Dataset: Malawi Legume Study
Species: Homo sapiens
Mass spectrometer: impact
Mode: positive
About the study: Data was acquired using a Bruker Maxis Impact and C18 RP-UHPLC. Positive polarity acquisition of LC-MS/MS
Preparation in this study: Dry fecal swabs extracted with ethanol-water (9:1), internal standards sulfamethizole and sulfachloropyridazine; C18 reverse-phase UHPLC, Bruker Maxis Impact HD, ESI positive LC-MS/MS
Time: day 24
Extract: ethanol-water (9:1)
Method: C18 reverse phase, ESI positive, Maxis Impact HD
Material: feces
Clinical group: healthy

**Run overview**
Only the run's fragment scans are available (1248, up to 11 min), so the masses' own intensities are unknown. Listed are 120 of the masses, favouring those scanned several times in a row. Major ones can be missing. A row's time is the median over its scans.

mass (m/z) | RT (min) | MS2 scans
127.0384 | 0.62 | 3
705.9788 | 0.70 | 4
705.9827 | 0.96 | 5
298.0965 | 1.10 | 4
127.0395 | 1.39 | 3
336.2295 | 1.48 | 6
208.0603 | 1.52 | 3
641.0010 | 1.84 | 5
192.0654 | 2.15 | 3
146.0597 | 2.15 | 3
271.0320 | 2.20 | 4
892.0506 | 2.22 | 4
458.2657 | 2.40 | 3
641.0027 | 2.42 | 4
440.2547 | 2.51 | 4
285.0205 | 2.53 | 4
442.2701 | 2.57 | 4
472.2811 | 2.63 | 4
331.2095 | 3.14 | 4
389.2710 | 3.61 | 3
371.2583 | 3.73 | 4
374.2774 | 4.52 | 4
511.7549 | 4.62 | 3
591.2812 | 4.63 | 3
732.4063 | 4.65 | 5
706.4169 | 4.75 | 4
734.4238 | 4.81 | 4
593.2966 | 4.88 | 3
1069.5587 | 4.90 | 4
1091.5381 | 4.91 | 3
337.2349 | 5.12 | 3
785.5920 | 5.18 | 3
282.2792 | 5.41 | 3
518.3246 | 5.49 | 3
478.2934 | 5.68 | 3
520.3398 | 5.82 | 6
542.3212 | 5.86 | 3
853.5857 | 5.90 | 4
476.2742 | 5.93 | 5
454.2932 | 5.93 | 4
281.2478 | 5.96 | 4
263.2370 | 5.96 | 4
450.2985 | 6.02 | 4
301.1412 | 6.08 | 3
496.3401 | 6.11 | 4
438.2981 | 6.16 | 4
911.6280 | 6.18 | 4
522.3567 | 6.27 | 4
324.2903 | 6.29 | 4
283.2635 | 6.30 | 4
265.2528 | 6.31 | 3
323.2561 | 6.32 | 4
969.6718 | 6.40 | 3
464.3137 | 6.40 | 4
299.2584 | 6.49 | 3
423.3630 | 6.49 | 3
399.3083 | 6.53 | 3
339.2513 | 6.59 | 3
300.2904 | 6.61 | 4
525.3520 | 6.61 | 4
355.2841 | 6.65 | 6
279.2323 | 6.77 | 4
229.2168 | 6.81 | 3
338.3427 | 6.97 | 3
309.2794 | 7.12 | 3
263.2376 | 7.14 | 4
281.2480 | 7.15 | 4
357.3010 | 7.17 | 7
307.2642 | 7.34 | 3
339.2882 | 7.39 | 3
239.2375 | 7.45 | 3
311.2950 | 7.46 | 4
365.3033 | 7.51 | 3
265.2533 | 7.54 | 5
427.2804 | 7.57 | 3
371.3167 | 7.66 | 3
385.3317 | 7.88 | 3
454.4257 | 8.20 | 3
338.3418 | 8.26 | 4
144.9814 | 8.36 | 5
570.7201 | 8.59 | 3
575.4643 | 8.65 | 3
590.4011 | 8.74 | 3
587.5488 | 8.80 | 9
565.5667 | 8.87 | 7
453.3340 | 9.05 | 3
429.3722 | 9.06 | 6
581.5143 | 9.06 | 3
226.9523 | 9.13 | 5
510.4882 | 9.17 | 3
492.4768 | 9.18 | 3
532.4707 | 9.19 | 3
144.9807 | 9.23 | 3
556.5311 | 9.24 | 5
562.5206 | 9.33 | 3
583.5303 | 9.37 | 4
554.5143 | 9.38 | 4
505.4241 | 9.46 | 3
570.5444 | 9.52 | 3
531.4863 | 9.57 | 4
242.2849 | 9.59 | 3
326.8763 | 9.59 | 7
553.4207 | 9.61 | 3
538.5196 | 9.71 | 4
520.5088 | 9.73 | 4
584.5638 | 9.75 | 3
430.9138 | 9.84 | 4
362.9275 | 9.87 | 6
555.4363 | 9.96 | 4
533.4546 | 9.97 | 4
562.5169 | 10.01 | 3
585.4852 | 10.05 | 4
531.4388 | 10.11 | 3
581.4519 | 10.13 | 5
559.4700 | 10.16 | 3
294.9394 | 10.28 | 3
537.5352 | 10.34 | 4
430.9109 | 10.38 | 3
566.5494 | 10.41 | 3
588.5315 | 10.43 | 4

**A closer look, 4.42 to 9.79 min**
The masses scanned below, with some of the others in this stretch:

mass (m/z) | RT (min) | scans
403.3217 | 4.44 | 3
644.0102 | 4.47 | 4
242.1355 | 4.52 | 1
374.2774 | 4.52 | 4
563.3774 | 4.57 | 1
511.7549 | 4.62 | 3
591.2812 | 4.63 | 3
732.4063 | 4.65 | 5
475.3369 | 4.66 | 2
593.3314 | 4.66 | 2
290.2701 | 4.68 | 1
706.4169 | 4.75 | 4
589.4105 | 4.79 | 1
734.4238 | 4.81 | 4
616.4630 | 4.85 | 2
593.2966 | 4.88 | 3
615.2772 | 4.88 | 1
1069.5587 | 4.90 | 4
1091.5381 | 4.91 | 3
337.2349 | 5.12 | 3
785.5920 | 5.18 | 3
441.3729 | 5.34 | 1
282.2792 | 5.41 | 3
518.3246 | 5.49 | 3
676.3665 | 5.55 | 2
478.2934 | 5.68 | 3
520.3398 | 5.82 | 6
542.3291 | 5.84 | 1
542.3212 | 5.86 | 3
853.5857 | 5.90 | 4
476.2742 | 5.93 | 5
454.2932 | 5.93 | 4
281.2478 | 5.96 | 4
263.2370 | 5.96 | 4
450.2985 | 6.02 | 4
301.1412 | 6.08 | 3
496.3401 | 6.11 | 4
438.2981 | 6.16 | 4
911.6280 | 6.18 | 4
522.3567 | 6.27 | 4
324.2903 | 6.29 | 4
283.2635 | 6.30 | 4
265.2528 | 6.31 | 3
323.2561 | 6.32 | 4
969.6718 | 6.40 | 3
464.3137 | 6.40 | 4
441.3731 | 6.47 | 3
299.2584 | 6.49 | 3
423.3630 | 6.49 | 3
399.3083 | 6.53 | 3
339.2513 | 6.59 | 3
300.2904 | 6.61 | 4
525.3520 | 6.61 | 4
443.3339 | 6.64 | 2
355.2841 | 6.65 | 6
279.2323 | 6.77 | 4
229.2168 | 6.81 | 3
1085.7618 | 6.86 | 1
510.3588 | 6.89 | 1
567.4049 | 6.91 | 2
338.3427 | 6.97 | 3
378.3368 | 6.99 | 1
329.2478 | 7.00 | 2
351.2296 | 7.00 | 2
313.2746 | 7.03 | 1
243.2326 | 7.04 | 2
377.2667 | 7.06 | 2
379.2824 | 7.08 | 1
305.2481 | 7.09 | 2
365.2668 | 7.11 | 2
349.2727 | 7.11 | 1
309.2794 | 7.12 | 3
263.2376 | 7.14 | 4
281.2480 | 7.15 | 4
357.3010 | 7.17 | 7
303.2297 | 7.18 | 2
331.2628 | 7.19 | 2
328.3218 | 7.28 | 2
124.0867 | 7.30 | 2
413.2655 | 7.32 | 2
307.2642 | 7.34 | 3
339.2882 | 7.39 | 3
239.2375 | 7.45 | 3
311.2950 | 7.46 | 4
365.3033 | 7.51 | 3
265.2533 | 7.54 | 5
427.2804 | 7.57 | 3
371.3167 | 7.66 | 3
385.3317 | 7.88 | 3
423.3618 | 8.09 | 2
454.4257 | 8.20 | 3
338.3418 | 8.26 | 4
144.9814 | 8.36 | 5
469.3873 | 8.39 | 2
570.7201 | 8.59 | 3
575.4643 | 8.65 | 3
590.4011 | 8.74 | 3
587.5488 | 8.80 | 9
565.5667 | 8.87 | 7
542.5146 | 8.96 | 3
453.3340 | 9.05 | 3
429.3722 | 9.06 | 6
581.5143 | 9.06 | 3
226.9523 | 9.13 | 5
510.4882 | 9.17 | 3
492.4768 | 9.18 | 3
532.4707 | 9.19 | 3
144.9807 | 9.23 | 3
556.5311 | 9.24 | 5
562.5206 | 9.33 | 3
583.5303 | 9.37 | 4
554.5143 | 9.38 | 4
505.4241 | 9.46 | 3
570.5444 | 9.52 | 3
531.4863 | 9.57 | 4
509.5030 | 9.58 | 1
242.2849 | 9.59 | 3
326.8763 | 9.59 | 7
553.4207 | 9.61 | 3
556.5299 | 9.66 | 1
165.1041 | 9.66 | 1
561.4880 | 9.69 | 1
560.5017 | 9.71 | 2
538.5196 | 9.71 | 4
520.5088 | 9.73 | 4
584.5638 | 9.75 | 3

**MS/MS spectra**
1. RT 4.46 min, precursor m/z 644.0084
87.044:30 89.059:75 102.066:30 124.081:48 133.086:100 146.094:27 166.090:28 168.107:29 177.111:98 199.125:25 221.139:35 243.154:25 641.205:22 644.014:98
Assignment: Low-mass fragments fit 89.059 C4H9O2+, 87.044 C4H7O2+. Often a marker: 89.059 (polyethylene glycol unit); isomers are possible.

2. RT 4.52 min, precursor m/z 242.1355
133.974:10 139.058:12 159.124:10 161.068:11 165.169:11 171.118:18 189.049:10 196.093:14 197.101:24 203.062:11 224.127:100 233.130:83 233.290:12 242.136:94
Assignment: Mass differences fit C2H6O to 196.093.

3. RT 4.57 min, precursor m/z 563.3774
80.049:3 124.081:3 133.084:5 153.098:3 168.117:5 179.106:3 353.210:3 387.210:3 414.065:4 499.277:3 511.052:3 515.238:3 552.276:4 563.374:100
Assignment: Ion formula C27H56NaO10+; adduct and structure open. Another ion of the same compound would help confirm this.

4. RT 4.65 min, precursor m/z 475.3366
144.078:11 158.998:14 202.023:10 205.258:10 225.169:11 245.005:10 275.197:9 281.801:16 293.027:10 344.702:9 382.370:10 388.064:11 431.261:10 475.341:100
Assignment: Best ion formula, uncertain: C27H48NaO5+. Another ion of the same compound would help confirm this.

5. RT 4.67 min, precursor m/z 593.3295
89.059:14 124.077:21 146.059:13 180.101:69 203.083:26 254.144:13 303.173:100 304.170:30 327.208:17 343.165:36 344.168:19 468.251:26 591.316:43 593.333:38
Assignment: Likely formula C33H44N4O6 ([M+H]+, ion C33H45N4O6+). Confidence 0.90. Class: Tetrapyrroles and derivatives. This scan alone may not settle the call.
Possible structures for C33H44N4O6 [M+H]+ (probability):
0.46 Urobilinogen, CCC1=C(C)C(Cc2[nH]c(Cc3[nH]c(CC4NC(=O)C(C)=C4CC)c(C)c3CCC(=O)O)c(CCC(=O)O)c2C)NC1=O
0.05 CCC1=C(C)C(Cc2[nH]c(Cc3[nH]c(CC4NC(=O)C(CC)=C4C)c(C)c3CCC(=O)O)c(CCC(=O)O)c2C)NC1=O
0.49 something else
Peak formulas, by exact mass:
593.333: C33H45N4O6+ precursor
343.165: C19H23N2O4+
304.170: C21H22NO+
303.173: C22H23O+
203.083: C11H11N2O2+
180.101: C10H14NO2+
146.059: C9H8NO+
124.077: C7H10NO+

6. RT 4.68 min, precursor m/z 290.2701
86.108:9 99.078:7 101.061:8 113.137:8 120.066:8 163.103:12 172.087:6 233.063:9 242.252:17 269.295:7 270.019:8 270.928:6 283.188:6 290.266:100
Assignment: Best ion formula, uncertain: C16H36NO3+. This scan alone may not settle the call.

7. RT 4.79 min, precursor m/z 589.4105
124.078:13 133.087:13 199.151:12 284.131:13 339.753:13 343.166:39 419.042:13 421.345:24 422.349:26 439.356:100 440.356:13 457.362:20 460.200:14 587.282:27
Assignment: Ion formula C35H57O7+; adduct and structure open. Much of the strong signal is not assigned to this ion.

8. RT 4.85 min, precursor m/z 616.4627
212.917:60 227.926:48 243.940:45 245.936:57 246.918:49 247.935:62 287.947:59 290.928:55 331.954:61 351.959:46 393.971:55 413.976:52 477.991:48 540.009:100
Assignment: Ion formula C30H66NO11+; adduct and structure open. This scan alone may not settle the call. Much of the strong signal is not assigned to this ion.

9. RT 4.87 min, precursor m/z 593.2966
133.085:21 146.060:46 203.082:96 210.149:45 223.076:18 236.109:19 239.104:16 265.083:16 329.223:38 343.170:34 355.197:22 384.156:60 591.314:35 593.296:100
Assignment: Best ion formula, uncertain: C32H41N4O7+. This scan alone may not settle the call. Confidence 0.85.
Peak formulas, by exact mass:
593.296: C32H41N4O7+ precursor
384.156: C20H22N3O5+
355.197: C16H27N4O5+
343.170: C24H23O2+
329.223: C20H29N2O2+
265.083: C12H13N2O5+
239.104: C11H15N2O4+
223.076: C15H11O2+
210.149: C12H20NO2+
203.082: C11H11N2O2+
146.060: C9H8NO+

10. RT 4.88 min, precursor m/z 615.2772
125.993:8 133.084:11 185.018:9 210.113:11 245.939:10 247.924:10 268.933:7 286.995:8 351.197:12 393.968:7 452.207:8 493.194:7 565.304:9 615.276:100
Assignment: Best ion formula, uncertain: C32H40N4NaO7+. Another ion of the same compound would help confirm this.

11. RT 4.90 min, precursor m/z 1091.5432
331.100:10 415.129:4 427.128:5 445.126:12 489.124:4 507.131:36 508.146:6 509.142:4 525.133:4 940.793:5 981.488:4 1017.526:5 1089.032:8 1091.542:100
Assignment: [M+Na]+ of C54H84O21; probably Soyasaponin bg, CC1=C(O)C(=O)CC(OC2CC(C)(C)CC3C4=CCC5C6(C)CCC(OC7OC(C(=O)O)C(O)C(O)C7OC7OC(CO)C(O)C(O)C7OC7OC(C)C(O)C(O)C7O)C(C)(CO)C6CCC5(C)C4(C)CCC23C)O1 or a near isomer. Confidence 0.82. Class: Prenol lipids.

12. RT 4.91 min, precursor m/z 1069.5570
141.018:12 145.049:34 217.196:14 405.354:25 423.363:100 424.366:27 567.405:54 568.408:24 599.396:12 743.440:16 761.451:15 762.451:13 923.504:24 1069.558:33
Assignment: Elutes with scan 11, and together they fit one molecule, C54H84O21, as [M+Na]+ there and [M+H]+ here. [M+H]+ of C54H84O21; a weak lead is Soyasaponin bg, CC1=C(O)C(=O)CC(OC2CC(C)(C)CC3C4=CCC5C6(C)CCC(OC7OC(C(=O)O)C(O)C(O)C7OC7OC(CO)C(O)C(O)C7OC7OC(C)C(O)C(O)C7O)C(C)(CO)C6CCC5(C)C4(C)CCC23C)O1 or something close to it. Confidence 0.69.
Peak formulas, by exact mass:
1069.558: C54H85O21+ precursor
923.504: C48H75O17+
423.363: C30H47O+
217.196: C16H25+
145.049: C6H9O4+
141.018: C6H5O4+

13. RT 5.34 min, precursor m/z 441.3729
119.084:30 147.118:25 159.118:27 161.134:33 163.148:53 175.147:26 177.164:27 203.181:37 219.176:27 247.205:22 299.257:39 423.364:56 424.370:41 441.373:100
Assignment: Ion formula C30H49O2+; adduct and structure open.

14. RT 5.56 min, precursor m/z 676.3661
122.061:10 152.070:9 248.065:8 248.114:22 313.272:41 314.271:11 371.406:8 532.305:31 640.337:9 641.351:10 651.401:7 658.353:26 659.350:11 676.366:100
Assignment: Mass differences fit H2O to 658.353. Low-mass fragments fit 122.061 C7H8NO+.

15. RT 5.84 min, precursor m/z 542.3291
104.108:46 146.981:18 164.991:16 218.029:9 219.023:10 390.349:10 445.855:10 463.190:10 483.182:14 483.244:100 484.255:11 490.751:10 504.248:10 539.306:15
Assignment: Best ion formula, uncertain: C28H49NO7P+. This scan alone may not settle the call.

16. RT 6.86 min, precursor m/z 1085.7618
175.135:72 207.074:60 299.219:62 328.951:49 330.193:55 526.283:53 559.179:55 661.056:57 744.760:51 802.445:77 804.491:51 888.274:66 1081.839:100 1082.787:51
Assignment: Best ion formula, uncertain: C54H110NaO19+. Another ion of the same compound would help confirm this.

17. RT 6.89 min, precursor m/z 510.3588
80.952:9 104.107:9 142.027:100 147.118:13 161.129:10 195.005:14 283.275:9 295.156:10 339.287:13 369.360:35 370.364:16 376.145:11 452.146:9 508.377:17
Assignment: Low-mass fragments fit 147.118 C11H15+, 104.107 C5H14NO+.

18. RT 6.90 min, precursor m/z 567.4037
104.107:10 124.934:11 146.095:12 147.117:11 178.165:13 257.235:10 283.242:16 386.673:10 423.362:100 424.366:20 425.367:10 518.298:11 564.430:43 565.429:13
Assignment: Best ion formula, uncertain: C36H55O5+. Confidence 0.80.
Possible structures for C36H54O5 [M+H]+ (probability):
0.09 C=C(C)C1CCC2(C(O)C3C=CC(=O)O3)CCC3(C)C(CCC4C5(C)CCC(OC(C)=O)C(C)(C)C5CCC43C)C12
0.04 C=C(C)C1CCC2(C(O)C#CC(=O)OC)CCC3(C)C(CCC4C5(C)CCC(OC(C)=O)C(C)(C)C5CCC43C)C12
0.87 something else
Peak formulas, by exact mass:
423.362: C30H47O+
283.242: C21H31+
147.117: C11H15+

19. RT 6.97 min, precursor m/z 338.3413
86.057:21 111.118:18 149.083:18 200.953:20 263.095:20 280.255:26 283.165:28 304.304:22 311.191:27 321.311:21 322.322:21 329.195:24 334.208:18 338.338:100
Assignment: Best ion formula, uncertain: C22H44NO+. This scan alone may not settle the call.

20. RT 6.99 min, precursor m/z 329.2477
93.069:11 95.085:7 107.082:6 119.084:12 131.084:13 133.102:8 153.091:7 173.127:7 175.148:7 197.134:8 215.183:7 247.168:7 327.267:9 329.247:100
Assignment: Ion formula C22H33O2+; adduct and structure open.

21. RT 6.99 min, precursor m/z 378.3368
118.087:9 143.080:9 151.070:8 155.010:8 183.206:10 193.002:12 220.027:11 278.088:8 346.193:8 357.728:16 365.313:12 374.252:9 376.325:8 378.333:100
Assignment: Best ion formula, uncertain: C22H45NNaO2+. Another ion of the same compound would help confirm this.

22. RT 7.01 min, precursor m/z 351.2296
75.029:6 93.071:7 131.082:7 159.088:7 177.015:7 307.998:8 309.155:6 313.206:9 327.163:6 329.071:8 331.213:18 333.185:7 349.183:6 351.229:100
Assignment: Ion formula C22H32NaO2+; adduct and structure open. Another ion of the same compound would help confirm this.

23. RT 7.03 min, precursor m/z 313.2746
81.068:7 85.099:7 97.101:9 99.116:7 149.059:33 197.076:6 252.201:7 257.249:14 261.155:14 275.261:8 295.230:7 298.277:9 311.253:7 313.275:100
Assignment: Best ion formula, uncertain: C19H37O3+.

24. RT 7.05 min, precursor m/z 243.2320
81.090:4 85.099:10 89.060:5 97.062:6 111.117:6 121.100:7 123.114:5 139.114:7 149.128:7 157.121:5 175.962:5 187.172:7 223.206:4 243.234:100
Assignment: Best ion formula, uncertain: C15H31O2+.

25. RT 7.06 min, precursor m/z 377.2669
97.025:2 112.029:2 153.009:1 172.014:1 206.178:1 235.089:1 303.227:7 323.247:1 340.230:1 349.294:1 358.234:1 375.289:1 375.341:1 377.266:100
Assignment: Best ion formula, uncertain: C21H38NaO4+.

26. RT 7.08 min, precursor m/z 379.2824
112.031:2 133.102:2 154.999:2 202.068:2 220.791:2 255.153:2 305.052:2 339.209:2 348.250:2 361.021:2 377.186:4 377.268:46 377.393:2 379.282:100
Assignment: Best ion formula, uncertain: C23H39O4+. This scan alone may not settle the call.

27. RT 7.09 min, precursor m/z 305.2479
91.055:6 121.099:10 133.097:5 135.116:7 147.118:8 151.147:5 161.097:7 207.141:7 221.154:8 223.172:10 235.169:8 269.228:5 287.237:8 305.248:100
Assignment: Ion formula C20H33O2+; adduct and structure open. Confidence 1.00.
Peak formulas, by exact mass:
305.248: C20H33O2+ precursor
287.237: C20H31O+ loss of H2O
269.228: C20H29+ loss of 2 H2O
235.169: C15H23O2+ loss of C5H10
221.154: C14H21O2+ loss of C6H12
161.097: C11H13O+
151.147: C11H19+
147.118: C11H15+
135.116: C10H15+
91.055: C7H7+

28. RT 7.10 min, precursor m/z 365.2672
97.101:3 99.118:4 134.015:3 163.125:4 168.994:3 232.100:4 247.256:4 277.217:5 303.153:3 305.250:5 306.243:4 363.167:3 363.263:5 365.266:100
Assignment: Best ion formula, uncertain: C22H37O4+. This scan alone may not settle the call.

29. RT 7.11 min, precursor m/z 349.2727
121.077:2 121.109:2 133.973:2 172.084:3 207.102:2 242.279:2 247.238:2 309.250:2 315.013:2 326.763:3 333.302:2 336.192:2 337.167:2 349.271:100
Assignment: Best ion formula, uncertain: C22H37O3+. This scan alone may not settle the call.

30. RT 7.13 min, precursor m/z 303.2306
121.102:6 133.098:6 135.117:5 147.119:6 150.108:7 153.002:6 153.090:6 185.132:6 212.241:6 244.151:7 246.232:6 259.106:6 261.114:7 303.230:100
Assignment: Best ion formula, uncertain: C20H31O2+. This scan alone may not settle the call.

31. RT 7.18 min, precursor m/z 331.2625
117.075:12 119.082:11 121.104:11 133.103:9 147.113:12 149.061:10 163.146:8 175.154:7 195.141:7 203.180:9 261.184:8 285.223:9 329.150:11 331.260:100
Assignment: Best ion formula, uncertain: C20H36NaO2+. Another ion of the same compound would help confirm this.

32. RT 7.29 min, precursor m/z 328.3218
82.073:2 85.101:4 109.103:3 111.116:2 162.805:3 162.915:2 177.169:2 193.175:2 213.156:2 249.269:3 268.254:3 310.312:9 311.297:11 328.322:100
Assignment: Ion formula C20H42NO2+; adduct and structure open.

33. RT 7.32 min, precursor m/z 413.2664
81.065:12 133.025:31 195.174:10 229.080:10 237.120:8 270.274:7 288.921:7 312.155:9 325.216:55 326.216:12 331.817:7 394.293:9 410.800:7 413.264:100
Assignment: Best ion formula, uncertain: C24H38NaO4+.

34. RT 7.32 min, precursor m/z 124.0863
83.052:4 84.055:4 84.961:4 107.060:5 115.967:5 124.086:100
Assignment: Likely formula C6H9N3 ([M+H]+, ion C6H10N3+).

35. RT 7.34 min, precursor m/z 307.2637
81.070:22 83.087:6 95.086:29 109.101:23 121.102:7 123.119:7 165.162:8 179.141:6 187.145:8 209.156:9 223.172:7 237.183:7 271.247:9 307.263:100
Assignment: Likely formula C20H34O2 ([M+H]+, ion C20H35O2+). Confidence 0.78.
Peak formulas, by exact mass:
307.263: C20H35O2+ precursor
237.183: C15H25O2+ loss of C5H10
121.102: C9H13+
109.101: C8H13+
95.086: C7H11+
83.087: C6H11+
81.070: C6H9+

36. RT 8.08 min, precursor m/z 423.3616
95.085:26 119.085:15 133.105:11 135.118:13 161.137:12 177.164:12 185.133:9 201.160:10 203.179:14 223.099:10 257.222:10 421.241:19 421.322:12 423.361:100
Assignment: Best ion formula, uncertain: C30H47O+.

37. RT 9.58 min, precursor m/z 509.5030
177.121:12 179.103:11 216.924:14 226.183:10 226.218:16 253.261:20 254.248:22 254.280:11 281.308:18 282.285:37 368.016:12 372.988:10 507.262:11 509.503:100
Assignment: Best ion formula, uncertain: C32H65N2O2+. This scan alone may not settle the call.

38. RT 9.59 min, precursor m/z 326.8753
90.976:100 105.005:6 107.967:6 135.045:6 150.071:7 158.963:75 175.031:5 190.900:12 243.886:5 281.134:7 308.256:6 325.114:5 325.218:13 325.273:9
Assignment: Likely inorganic or metal-containing ion. Confidence 0.80.

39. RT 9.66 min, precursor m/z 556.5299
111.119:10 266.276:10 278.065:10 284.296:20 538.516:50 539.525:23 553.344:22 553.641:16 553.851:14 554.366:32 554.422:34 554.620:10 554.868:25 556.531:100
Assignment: Best ion formula, uncertain: C34H70NO4+.

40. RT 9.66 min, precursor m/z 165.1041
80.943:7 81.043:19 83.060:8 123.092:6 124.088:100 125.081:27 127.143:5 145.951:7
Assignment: Low-mass fragments fit 123.092 C7H11N2+.

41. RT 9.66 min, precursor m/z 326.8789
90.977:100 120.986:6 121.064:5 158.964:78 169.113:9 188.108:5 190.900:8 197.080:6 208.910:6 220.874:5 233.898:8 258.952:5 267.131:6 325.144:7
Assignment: Likely salt cluster ion: C2H6O6Cl2Na4K+. This scan alone may not settle the call. Confidence 0.91.

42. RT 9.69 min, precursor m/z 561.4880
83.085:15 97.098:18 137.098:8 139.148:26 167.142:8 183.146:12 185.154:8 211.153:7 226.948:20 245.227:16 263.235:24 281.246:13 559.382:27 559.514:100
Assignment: Best ion formula, uncertain: C34H66NaO4+. Another ion of the same compound would help confirm this.

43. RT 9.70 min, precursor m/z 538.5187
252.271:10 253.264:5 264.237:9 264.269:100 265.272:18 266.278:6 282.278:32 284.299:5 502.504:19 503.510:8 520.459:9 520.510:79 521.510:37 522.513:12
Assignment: The fragments point to ceramide: Cer 18:1;O2/16:0, C34H67NO3, [M+H]+. Double-bond positions are not determined.
Peak formulas, by exact mass:
520.510: C34H66NO2+ loss of H2O
282.278: C18H36NO+
264.269: C18H34N+
252.271: C17H34N+

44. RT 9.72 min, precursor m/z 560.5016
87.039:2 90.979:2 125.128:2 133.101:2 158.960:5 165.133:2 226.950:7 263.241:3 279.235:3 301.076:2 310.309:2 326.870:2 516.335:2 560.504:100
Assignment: Elutes with scan 43, and together they fit one molecule, C34H67NO3, as [M+H]+ there and [M+Na]+ here. Going by this scan only: Best ion formula, uncertain: C36H66NO3+. This scan alone may not settle the call.

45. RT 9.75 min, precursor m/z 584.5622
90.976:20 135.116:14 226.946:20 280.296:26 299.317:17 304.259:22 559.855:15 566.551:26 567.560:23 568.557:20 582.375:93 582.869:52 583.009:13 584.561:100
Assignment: Best ion formula, uncertain: C36H74NO4+.

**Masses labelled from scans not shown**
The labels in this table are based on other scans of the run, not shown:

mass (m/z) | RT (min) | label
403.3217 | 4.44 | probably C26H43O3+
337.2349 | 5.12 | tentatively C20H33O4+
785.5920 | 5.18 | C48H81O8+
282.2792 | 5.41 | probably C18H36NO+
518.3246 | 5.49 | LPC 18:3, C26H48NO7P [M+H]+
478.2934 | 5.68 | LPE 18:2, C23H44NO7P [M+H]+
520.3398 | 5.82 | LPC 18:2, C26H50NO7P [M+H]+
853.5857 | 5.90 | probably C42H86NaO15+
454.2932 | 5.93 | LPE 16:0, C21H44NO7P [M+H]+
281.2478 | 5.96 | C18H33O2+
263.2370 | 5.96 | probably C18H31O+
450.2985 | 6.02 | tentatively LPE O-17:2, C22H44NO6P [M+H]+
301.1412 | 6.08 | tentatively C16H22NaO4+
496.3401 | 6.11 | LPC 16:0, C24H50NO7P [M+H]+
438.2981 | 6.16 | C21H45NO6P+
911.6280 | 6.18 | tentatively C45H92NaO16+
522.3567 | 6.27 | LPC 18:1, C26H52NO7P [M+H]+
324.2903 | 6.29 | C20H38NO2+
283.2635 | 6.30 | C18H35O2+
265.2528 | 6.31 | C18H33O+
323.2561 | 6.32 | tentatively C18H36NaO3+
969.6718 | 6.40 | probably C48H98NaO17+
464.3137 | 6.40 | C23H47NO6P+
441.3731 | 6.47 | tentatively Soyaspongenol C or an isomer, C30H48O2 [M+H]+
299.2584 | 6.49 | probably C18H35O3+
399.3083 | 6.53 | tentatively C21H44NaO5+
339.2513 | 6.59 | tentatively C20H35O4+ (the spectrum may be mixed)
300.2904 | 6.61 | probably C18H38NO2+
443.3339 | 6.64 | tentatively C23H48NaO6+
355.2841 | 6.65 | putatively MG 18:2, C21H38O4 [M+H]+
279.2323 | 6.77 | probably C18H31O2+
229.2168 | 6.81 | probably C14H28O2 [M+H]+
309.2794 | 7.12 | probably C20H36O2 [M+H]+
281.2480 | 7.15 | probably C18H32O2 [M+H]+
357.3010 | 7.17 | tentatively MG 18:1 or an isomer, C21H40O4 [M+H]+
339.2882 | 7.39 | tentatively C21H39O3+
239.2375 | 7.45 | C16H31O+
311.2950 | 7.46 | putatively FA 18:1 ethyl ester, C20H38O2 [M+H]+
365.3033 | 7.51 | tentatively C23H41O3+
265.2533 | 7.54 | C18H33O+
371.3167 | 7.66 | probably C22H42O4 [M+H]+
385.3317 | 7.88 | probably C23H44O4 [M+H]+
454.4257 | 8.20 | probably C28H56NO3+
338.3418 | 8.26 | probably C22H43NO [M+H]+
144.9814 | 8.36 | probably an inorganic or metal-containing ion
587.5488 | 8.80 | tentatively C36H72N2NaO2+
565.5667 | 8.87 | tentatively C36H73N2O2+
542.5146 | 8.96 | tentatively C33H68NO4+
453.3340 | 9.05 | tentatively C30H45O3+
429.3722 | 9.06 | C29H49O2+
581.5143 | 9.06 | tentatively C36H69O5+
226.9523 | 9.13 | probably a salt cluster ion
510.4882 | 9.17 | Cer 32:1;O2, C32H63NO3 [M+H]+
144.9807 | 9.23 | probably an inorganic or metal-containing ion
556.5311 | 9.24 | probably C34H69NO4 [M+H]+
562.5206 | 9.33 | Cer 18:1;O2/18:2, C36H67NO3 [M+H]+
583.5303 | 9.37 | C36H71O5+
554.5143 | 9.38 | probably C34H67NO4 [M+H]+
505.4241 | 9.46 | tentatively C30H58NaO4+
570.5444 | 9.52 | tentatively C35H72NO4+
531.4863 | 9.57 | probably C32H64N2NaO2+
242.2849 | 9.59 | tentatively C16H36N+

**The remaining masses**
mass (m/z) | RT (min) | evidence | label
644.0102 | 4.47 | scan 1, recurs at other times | unlabelled (perhaps background, or a peak's tail)
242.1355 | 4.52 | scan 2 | unlabelled
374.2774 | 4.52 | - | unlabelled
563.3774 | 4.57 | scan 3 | probably C27H56NaO10+
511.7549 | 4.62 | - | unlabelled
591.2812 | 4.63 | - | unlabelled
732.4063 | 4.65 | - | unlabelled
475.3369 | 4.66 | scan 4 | tentatively C27H48NaO5+
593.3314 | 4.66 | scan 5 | probably C33H44N4O6 [M+H]+
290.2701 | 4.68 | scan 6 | tentatively C16H36NO3+
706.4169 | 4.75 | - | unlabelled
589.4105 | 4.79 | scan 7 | probably C35H57O7+ (the spectrum may be mixed)
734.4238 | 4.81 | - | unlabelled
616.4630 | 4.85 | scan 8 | probably C30H66NO11+ (the spectrum may be mixed)
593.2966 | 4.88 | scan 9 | tentatively C32H41N4O7+
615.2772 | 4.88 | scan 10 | tentatively C32H40N4NaO7+
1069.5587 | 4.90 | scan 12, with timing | probably [M+H]+ of the molecule that gives 1091.5381 (likely Soyasaponin bg or an isomer)
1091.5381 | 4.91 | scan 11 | likely Soyasaponin bg or an isomer, C54H84O21 [M+Na]+
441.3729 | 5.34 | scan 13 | probably C30H49O2+
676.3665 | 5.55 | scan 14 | unlabelled
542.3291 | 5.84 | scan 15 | tentatively C28H49NO7P+
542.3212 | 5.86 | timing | probably [M+Na]+ of the molecule that gives 520.3398 (LPC 18:2)
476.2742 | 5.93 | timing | probably [M+Na]+ of the molecule that gives 454.2932 (LPE 16:0)
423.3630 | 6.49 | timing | probably [M+H-H2O]+ of the molecule that gives 441.3731 (tentatively Soyaspongenol C or an isomer)
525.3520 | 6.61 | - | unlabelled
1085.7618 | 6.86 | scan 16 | tentatively C54H110NaO19+
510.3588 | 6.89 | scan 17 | unlabelled
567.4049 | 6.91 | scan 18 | tentatively C36H55O5+
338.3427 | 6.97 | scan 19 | tentatively C22H44NO+
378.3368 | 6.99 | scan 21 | tentatively C22H45NNaO2+
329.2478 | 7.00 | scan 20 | probably C22H33O2+
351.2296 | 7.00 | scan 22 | probably C22H32NaO2+
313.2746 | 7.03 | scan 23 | tentatively C19H37O3+
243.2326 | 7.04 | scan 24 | tentatively C15H31O2+
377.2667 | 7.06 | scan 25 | tentatively C21H38NaO4+
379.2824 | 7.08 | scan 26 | tentatively C23H39O4+
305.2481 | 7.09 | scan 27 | C20H33O2+
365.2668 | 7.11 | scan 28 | tentatively C22H37O4+
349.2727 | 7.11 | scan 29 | tentatively C22H37O3+
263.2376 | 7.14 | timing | probably [M+H-H2O]+ of the molecule that gives 281.2480 (C18H32O2)
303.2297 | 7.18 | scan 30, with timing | tentatively C20H31O2+, though it may just be [M+Na]+ of the molecule that gives 281.2480 (C18H32O2)
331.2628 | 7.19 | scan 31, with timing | probably [M+Na]+ of the molecule that gives 309.2794 (C20H36O2)
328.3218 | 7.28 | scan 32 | probably C20H42NO2+
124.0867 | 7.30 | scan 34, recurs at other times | probably C6H9N3 [M+H]+ (perhaps background, or a peak's tail)
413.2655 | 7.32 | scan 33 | tentatively C24H38NaO4+
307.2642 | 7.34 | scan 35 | probably C20H34O2 [M+H]+
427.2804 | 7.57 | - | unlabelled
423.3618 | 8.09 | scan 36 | tentatively C30H47O+
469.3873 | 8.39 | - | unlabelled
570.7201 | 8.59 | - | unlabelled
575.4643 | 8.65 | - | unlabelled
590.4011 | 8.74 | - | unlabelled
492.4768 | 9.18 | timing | probably [M+H-H2O]+ of the molecule that gives 510.4882 (Cer 32:1;O2)
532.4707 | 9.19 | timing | probably [M+Na]+ of the molecule that gives 510.4882 (Cer 32:1;O2)
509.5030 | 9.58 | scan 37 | tentatively C32H65N2O2+
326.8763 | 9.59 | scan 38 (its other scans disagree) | probably an inorganic or metal-containing ion
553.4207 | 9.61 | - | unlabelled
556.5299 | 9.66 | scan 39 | tentatively C34H70NO4+
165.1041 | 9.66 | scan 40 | unlabelled
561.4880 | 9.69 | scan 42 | tentatively C34H66NaO4+
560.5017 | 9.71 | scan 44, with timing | tentatively C36H66NO3+, though it may just be [M+Na]+ of the molecule that gives 538.5196 (Cer 18:1;O2/16:0)
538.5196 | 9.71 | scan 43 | Cer 18:1;O2/16:0, C34H67NO3 [M+H]+
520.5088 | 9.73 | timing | probably [M+H-H2O]+ of the molecule that gives 538.5196 (Cer 18:1;O2/16:0)
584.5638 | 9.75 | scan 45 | tentatively C36H74NO4+

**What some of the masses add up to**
- At 4.91 min, 2 masses probably come from one molecule, likely Soyasaponin bg or an isomer (C54H84O21): 1091.5381 [M+Na]+ and 1069.5587 [M+H]+.
- At 5.82 min, 2 masses probably come from one molecule, LPC 18:2 (C26H50NO7P): 520.3398 [M+H]+ and 542.3212 [M+Na]+.
- At 5.93 min, 2 masses probably come from one molecule, LPE 16:0 (C21H44NO7P): 454.2932 [M+H]+ and 476.2742 [M+Na]+.
- At 6.47 min, 2 masses probably come from one molecule, tentatively Soyaspongenol C or an isomer (C30H48O2): 441.3731 [M+H]+ and 423.3630 [M+H-H2O]+.
- At 7.12 min, 2 masses probably come from one molecule, C20H36O2: 309.2794 [M+H]+ and 331.2628 [M+Na]+.
- At 7.15 min, 2 masses probably come from one molecule, C18H32O2: 281.2480 [M+H]+ and 263.2376 [M+H-H2O]+.
- At 9.17 min, 3 masses probably come from one molecule, Cer 32:1;O2 (C32H63NO3): 510.4882 [M+H]+, 532.4707 [M+Na]+ and 492.4768 [M+H-H2O]+.
- At 9.71 min, 2 masses probably come from one molecule, Cer 18:1;O2/16:0 (C34H67NO3): 538.5196 [M+H]+ and 520.5088 [M+H-H2O]+.